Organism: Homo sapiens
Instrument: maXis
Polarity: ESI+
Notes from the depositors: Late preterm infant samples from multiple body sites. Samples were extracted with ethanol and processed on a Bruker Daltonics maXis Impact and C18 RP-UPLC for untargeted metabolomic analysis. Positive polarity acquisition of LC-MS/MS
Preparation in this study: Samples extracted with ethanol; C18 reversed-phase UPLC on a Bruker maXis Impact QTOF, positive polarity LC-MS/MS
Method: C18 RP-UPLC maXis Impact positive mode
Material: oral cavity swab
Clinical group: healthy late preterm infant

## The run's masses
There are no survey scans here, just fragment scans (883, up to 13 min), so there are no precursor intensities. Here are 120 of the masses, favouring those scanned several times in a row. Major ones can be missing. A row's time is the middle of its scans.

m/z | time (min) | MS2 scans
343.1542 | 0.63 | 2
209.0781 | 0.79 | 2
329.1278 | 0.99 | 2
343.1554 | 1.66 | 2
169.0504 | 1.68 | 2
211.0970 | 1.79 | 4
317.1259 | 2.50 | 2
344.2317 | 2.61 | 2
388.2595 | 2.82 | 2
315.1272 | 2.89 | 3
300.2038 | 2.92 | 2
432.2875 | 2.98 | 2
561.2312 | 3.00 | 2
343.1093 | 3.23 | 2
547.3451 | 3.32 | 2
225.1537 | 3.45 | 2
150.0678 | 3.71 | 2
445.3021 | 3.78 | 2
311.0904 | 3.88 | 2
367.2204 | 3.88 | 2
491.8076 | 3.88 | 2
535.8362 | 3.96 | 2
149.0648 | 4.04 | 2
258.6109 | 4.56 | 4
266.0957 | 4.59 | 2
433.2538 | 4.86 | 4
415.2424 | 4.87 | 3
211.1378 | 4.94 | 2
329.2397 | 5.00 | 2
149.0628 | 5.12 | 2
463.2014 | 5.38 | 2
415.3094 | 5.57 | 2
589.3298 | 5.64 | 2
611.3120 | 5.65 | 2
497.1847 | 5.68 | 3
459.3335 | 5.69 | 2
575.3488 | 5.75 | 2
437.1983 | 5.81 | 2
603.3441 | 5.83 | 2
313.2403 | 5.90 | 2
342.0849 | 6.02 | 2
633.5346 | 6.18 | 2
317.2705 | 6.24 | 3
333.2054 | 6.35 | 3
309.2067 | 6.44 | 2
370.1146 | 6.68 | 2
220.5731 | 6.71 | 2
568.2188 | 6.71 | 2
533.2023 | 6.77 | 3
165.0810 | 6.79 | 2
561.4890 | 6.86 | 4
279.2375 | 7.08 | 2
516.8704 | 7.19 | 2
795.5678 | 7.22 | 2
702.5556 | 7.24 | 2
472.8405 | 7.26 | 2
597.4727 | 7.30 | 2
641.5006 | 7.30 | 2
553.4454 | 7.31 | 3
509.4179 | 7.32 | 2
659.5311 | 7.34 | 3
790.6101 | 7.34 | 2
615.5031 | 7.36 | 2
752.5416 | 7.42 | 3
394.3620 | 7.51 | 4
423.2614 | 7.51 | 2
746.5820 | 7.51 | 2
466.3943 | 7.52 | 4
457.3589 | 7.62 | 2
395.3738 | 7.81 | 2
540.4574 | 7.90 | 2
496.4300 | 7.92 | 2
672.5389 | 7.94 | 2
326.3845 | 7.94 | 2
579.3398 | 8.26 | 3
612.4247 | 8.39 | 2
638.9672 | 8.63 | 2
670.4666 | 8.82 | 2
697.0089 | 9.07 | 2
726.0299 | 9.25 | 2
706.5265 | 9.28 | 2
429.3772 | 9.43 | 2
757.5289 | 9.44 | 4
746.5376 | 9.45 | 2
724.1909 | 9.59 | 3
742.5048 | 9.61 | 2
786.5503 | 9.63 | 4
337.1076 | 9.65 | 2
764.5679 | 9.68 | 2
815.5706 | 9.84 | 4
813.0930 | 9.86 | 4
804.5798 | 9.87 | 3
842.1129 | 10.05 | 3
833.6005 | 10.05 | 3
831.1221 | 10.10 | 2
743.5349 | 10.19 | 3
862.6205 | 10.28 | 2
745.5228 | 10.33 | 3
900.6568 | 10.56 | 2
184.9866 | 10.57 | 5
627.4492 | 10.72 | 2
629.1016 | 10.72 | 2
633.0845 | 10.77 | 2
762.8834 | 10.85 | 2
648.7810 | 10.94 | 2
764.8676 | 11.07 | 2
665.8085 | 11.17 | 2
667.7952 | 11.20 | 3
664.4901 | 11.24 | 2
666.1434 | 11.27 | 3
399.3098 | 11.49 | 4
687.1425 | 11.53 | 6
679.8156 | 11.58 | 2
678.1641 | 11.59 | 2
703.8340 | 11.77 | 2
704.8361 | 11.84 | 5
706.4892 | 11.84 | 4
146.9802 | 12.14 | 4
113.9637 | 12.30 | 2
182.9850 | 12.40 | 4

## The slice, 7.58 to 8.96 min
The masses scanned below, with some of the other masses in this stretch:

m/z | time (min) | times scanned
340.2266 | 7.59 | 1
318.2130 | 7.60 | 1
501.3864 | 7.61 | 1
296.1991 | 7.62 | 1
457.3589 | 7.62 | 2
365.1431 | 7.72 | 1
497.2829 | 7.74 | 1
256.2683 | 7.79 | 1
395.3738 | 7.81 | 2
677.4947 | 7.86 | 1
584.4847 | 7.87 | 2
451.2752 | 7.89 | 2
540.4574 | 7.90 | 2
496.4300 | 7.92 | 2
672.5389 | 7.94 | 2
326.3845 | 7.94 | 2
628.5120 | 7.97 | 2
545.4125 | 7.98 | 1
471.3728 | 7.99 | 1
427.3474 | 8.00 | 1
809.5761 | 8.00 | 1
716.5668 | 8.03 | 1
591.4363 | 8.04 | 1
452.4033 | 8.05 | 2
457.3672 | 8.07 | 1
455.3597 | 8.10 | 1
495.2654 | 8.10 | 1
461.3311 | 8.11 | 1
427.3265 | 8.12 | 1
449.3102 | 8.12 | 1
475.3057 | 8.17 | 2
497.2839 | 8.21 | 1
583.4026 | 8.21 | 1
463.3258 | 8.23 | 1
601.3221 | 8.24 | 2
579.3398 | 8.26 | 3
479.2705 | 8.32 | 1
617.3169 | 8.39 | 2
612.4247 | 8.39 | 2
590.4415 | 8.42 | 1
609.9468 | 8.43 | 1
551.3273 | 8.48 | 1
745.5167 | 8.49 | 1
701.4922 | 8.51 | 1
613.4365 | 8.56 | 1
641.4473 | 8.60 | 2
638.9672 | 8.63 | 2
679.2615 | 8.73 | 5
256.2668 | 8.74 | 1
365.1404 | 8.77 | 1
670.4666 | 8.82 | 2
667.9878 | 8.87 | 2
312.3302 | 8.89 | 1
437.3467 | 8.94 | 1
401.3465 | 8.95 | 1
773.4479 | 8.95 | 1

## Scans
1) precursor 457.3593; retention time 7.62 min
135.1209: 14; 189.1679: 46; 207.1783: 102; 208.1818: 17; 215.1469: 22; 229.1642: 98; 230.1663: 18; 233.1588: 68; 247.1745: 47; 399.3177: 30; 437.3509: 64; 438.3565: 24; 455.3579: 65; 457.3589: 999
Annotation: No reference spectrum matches. No formula scored well. Losses from the precursor: HF to 437.3509.

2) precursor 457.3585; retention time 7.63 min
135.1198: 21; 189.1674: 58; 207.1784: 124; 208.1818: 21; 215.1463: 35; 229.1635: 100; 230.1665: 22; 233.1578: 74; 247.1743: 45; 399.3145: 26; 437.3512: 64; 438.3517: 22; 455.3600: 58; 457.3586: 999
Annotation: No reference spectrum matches. No formula scored well. Losses from the precursor: HF to 437.3512.

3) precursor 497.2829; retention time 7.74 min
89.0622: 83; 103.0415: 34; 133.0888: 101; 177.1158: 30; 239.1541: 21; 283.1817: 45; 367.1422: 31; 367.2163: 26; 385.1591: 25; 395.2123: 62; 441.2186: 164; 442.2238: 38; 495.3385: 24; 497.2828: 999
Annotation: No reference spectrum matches. No formula scored well. Losses from the precursor: C4H8 to 441.2186.

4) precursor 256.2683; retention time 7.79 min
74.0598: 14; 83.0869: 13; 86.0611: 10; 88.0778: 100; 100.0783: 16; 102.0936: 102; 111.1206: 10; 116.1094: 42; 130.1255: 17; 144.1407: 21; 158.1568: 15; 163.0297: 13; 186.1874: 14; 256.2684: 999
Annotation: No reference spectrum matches. No formula scored well. Low-mass fragments fit 144.1407 C8H18NO+, 102.0936 C5H12NO+, 88.0778 C4H10NO+.

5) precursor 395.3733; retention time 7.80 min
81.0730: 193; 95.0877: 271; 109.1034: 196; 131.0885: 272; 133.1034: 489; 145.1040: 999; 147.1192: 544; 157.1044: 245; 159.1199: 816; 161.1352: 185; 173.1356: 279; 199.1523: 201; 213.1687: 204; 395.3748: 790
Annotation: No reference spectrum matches. No formula scored well. Low-mass fragments fit 109.1034 C8H13+, 95.0877 C7H11+.

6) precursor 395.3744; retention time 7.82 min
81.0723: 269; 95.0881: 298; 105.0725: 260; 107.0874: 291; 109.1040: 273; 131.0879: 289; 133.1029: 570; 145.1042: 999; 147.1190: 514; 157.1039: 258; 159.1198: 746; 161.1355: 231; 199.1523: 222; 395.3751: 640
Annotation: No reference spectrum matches. No formula scored well. Low-mass fragments fit 107.0874 C8H11+.

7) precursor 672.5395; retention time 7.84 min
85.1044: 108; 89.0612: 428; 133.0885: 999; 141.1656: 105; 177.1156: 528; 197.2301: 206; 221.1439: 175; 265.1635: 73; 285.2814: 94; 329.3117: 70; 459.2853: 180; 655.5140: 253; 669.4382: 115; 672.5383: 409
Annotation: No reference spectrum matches. Tentative formulas, best first: C38H74NO8+ 0.68. Assuming C38H74NO8+: fragment formulas: 655.5140 C38H71O8+, 285.2814 C18H37O2+, 265.1635 C12H25O6+, 141.1656 C10H21+. Losses from the precursor: NH3 to 655.5140.

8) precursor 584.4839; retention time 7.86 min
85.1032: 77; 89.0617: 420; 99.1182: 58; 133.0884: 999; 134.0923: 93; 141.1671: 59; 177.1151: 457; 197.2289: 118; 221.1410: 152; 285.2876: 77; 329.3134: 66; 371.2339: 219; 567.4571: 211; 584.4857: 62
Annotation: Ion formula probably C34H66NO6+. The call may need more than this one scan.
Peak formulas, by exact mass: m/z 584.4857 precursor | m/z 197.2289 C14H29+ | m/z 99.1182 C7H15+ | m/z 85.1032 C6H13+

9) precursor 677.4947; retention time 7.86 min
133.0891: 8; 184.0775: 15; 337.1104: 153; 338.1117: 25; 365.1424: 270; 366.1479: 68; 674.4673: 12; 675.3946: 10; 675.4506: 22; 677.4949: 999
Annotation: Ion formula probably C38H70NaO8+. This ion alone may not settle the call.

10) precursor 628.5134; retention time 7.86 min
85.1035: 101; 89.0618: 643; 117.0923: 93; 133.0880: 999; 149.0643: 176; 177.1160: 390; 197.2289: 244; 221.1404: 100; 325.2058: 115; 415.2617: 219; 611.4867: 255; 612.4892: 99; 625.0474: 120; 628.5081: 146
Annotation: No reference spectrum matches. No formula scored well. Losses from the precursor: NH3 to 611.4867. Low-mass fragments fit 89.0618 C4H9O2+. Commonly read as 89.0618 (polyethylene glycol unit), though other structures fit.

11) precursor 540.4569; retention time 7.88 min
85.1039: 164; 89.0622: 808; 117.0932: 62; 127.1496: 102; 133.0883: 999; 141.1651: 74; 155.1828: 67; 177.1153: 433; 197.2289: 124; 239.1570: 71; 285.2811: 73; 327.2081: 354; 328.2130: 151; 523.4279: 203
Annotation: Ion formula probably C32H62NO5+. This scan alone may not settle the call.
Peak formulas, by exact mass: m/z 285.2811 C18H37O2+ | m/z 197.2289 C14H29+ | m/z 141.1651 C10H21+ | m/z 127.1496 C9H19+ | m/z 117.0932 C6H13O2+

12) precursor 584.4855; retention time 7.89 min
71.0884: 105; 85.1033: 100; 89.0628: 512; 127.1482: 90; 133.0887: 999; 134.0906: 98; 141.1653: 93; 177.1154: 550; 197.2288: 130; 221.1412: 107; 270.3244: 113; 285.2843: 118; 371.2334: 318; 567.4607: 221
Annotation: Ion formula probably C34H66NO6+. The call may need more than this one scan.
Peak formulas, by exact mass: m/z 567.4607 C34H63O6+ (loss of NH3) | m/z 197.2288 C14H29+ | m/z 141.1653 C10H21+ | m/z 127.1482 C9H19+ | m/z 85.1033 C6H13+

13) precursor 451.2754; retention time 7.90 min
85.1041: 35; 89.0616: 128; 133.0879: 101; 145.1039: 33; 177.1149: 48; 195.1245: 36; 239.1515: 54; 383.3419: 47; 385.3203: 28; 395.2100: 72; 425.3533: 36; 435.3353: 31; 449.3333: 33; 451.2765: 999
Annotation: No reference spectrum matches. No formula scored well. Low-mass fragments fit 89.0616 C4H9O2+. Commonly read as 89.0616 (polyethylene glycol unit), though other structures fit.

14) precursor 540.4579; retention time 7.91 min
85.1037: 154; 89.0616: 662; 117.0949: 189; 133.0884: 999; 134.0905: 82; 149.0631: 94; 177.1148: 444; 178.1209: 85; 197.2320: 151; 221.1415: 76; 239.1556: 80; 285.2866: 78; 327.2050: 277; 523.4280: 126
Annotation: Ion formula probably C32H62NO5+. This scan alone may not settle the call.

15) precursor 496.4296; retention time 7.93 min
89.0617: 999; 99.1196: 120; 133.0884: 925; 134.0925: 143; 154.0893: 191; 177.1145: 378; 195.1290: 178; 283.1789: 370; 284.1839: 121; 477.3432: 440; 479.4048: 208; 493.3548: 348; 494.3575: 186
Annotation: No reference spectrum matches. No formula scored well. Losses from the precursor: NH3 to 479.4048. Low-mass fragments fit 89.0617 C4H9O2+. Commonly read as 89.0617 (polyethylene glycol unit), though other structures fit.

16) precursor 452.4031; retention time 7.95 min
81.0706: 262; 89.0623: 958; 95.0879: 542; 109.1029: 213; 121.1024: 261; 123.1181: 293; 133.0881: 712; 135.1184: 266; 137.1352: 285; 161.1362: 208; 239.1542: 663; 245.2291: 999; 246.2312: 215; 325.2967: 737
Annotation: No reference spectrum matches. No formula scored well. Low-mass fragments fit 135.1184 C10H15+, 123.1181 C9H15+, 121.1024 C9H13+, 109.1029 C8H13+.

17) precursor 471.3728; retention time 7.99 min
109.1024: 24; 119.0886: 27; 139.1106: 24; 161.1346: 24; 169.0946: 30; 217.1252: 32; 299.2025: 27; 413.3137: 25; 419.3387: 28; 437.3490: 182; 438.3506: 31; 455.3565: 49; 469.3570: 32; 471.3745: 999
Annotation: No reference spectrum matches. No formula scored well. Low-mass fragments fit 109.1024 C8H13+.

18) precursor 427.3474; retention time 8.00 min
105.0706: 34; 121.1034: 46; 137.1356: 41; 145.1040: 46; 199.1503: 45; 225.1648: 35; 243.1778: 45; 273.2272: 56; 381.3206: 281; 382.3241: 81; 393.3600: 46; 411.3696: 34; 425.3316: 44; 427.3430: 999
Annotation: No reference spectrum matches. No formula scored well. Losses from the precursor: H2S to 393.3600. Low-mass fragments fit 121.1034 C9H13+.

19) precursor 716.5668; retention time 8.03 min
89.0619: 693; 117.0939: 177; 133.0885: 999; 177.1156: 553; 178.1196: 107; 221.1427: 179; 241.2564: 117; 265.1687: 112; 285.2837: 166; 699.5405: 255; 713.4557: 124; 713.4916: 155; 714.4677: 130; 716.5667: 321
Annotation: Ion formula probably C40H78NO9+. This scan alone may not settle the call.
Peak formulas, by exact mass: m/z 716.5667 precursor | m/z 699.5405 C40H75O9+ (loss of NH3) | m/z 241.2564 C16H33O+

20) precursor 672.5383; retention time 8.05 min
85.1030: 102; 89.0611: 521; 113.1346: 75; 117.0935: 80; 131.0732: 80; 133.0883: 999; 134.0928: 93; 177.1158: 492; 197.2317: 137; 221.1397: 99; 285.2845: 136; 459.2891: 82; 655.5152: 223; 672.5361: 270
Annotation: Ion formula probably C38H74NO8+. This scan alone may not settle the call.
Peak formulas, by exact mass: m/z 672.5361 precursor | m/z 655.5152 C38H71O8+ (loss of NH3) | m/z 113.1346 C8H17+ | m/z 85.1030 C6H13+

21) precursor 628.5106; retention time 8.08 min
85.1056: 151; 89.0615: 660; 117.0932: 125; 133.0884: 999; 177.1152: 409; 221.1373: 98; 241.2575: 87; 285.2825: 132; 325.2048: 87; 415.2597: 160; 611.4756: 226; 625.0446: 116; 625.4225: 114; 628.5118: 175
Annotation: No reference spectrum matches. No formula scored well. Low-mass fragments fit 117.0932 C6H13O2+, 89.0615 C4H9O2+. Commonly read as 89.0615 (polyethylene glycol unit), though other structures fit.

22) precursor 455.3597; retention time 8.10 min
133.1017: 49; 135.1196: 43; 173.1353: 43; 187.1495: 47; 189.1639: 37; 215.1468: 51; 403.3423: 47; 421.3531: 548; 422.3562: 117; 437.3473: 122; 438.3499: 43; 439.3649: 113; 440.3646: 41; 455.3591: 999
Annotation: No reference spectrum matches. No formula scored well. Losses from the precursor: H2O to 437.3473.

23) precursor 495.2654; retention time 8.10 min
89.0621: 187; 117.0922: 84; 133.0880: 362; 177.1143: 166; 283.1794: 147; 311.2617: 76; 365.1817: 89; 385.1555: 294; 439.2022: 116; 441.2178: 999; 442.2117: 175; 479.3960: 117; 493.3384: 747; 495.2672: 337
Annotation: Ion formula probably C30H40O4P+. This scan alone may not settle the call.

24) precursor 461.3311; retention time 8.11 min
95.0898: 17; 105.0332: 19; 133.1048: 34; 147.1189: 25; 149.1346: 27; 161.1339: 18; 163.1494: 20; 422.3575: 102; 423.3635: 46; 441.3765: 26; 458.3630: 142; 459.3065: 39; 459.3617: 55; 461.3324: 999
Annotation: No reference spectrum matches. No formula scored well. Low-mass fragments fit 163.1494 C12H19+, 149.1346 C11H17+.

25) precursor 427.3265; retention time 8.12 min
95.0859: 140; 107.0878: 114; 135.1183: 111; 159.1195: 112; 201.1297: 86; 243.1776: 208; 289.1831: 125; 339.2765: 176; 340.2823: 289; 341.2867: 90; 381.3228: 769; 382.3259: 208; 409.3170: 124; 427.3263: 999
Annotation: Likely formula C28H42O3 ([M+H]+, ion C28H43O3+).

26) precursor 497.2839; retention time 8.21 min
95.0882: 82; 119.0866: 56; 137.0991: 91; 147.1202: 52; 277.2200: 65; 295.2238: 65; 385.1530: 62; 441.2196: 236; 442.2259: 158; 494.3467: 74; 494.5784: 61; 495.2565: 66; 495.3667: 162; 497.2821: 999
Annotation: Ion formula probably C24H41N4O5S+. This scan alone may not settle the call.
Candidates for C24H40N4O5S [M+H]+, with the chance of each: Cc1c(C)c(S(=O)(=O)NC(N)=NCCCC(N)C(=O)OC(C)(C)C)c(C)c2c1OC(C)(C)CC2 30% | Cc1c(C)c(S(=O)(=O)NC(N)=NCCCCNC(=O)OC(C)(C)C)c(C)c2c1OC(C)(C)CC2 4% | not listed 66%
Peak formulas, by exact mass: m/z 497.2821 precursor | m/z 441.2196 C20H33N4O5S+ (loss of C4H8) | m/z 385.1530 C16H25N4O5S+ (loss of C8H16) | m/z 147.1202 C8H19S+ | m/z 119.0866 C9H11+

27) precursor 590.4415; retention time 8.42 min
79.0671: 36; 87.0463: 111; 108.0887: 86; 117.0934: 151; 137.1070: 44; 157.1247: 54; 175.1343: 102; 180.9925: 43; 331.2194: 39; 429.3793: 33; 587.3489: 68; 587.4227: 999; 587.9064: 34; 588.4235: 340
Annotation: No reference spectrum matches. No formula scored well. Low-mass fragments fit 157.1247 C9H17O2+, 87.0463 C4H7O2+.

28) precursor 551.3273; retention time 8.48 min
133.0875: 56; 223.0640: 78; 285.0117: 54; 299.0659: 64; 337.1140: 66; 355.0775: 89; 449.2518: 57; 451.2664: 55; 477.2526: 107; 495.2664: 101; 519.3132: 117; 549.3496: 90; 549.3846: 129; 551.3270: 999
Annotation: Ion formula probably C33H44FN2O4+. This scan alone may not settle the call.
Candidates for C33H43FN2O4 [M+H]+, with the chance of each: Cc1nc2c(cc(C3CCC(C)(C)CC3)n2C)c(-c2cc(F)c3c(c2C)CCCO3)c1C(OC(C)(C)C)C(=O)O 27% | not listed 73%
Peak formulas, by exact mass: m/z 551.3270 precursor | m/z 495.2664 C29H36FN2O4+ (loss of C4H8) | m/z 477.2526 C29H34FN2O3+ (loss of C4H10O) | m/z 449.2518 C29H34FO3+ (loss of C4H10N2O)

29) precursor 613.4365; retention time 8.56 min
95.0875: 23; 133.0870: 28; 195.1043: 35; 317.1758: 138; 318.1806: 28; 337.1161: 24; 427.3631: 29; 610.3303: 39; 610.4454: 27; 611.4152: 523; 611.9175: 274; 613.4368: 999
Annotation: Ion formula probably C32H62NaO9+. This ion alone may not settle the call.

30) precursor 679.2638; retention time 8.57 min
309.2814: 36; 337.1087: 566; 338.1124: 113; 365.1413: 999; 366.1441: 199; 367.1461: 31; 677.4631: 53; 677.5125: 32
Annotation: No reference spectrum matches. Tentative formulas, best first: C33H43O15+ 0.32.

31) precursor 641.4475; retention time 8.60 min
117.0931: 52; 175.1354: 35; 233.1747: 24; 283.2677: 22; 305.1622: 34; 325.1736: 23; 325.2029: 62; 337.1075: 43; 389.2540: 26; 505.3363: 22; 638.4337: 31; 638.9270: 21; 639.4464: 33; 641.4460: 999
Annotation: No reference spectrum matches. No formula scored well. Low-mass fragments fit 117.0931 C6H13O2+.

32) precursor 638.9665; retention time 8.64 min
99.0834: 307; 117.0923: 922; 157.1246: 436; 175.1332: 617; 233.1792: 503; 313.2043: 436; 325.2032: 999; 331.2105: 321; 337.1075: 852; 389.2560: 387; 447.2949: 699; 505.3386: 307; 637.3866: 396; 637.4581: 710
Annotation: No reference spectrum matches. No formula scored well. Low-mass fragments fit 157.1246 C9H17O2+.

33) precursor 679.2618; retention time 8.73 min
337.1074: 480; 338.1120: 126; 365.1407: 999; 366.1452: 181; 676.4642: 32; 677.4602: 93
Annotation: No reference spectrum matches. Tentative formulas, best first: C33H43O15+ 0.45.

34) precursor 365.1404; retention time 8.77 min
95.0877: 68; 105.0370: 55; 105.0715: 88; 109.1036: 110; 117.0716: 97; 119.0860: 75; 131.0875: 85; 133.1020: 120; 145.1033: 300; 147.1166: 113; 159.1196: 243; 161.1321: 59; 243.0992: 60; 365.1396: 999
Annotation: Ion formula probably C22H21O5+.
Peak formulas, by exact mass: m/z 365.1396 precursor | m/z 147.1166 C11H15+ | m/z 145.1033 C11H13+ | m/z 133.1020 C10H13+ | m/z 131.0875 C10H11+ | m/z 119.0860 C9H11+ | m/z 117.0716 C9H9+ | m/z 105.0715 C8H9+ | m/z 95.0877 C7H11+

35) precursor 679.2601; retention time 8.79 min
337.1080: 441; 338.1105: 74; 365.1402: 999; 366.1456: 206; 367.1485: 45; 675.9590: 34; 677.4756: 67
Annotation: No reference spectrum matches. Tentative formulas, best first: C33H43O15+ 0.32.

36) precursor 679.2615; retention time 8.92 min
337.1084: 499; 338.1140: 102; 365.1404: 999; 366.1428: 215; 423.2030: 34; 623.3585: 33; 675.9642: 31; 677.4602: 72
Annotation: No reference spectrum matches. Tentative formulas, best first: C33H43O15+ 0.37.

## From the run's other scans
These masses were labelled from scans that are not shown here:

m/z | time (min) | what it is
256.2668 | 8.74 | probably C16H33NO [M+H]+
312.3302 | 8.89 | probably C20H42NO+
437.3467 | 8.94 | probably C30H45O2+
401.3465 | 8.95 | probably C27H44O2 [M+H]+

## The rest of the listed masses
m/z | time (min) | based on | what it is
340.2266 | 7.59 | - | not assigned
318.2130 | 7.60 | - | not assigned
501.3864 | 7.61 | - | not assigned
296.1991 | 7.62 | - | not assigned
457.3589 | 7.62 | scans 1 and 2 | not assigned
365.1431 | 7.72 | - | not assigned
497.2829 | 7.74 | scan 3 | not assigned
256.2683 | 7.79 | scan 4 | not assigned
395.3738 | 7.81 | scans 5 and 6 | not assigned
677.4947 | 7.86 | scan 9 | tentatively C38H70NaO8+
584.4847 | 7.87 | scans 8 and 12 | tentatively C34H66NO6+, in a PEG-type series, so probably a contaminant
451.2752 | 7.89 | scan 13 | not assigned
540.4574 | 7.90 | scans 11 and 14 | tentatively C32H62NO5+, in a PEG-type series, so probably a contaminant
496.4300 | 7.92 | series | likely a PEG-type polymer or detergent, in a series with steps of C2H4O
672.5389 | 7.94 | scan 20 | tentatively C38H74NO8+, in a PEG-type series, so probably a contaminant
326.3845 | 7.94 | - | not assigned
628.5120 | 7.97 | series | likely a PEG-type polymer or detergent, in a series with steps of C2H4O
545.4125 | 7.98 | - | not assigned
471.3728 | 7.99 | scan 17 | not assigned
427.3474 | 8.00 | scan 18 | not assigned
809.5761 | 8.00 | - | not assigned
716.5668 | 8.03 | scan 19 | tentatively C40H78NO9+, in a PEG-type series, so probably a contaminant
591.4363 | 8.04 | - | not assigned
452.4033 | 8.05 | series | likely a PEG-type polymer or detergent, in a series with steps of C2H4O
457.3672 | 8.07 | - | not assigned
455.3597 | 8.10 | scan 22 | not assigned
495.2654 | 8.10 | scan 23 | tentatively C30H40O4P+
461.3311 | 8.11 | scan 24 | not assigned
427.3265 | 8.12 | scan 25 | probably C28H42O3 [M+H]+
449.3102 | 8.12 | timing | probably [M+Na]+ of the molecule that gives 427.3265 (C28H42O3)
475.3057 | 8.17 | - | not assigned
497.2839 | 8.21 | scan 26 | tentatively C24H41N4O5S+
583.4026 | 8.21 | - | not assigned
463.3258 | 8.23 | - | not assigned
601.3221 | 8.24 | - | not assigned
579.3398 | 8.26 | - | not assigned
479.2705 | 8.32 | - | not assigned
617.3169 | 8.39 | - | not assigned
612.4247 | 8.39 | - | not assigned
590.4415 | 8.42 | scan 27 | not assigned
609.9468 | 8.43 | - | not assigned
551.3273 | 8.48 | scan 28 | tentatively C33H44FN2O4+
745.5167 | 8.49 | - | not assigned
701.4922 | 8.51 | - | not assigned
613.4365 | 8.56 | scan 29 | tentatively C32H62NaO9+
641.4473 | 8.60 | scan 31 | not assigned
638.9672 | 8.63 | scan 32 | not assigned
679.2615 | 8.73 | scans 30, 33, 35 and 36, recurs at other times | not assigned (perhaps background, or a peak's tail)
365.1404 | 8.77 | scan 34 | tentatively C22H21O5+
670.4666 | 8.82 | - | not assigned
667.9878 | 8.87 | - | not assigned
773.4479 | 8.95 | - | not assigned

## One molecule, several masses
- At 8.12 min, 2 masses probably come from one molecule, C28H42O3: 427.3265 [M+H]+ and 449.3102 [M+Na]+.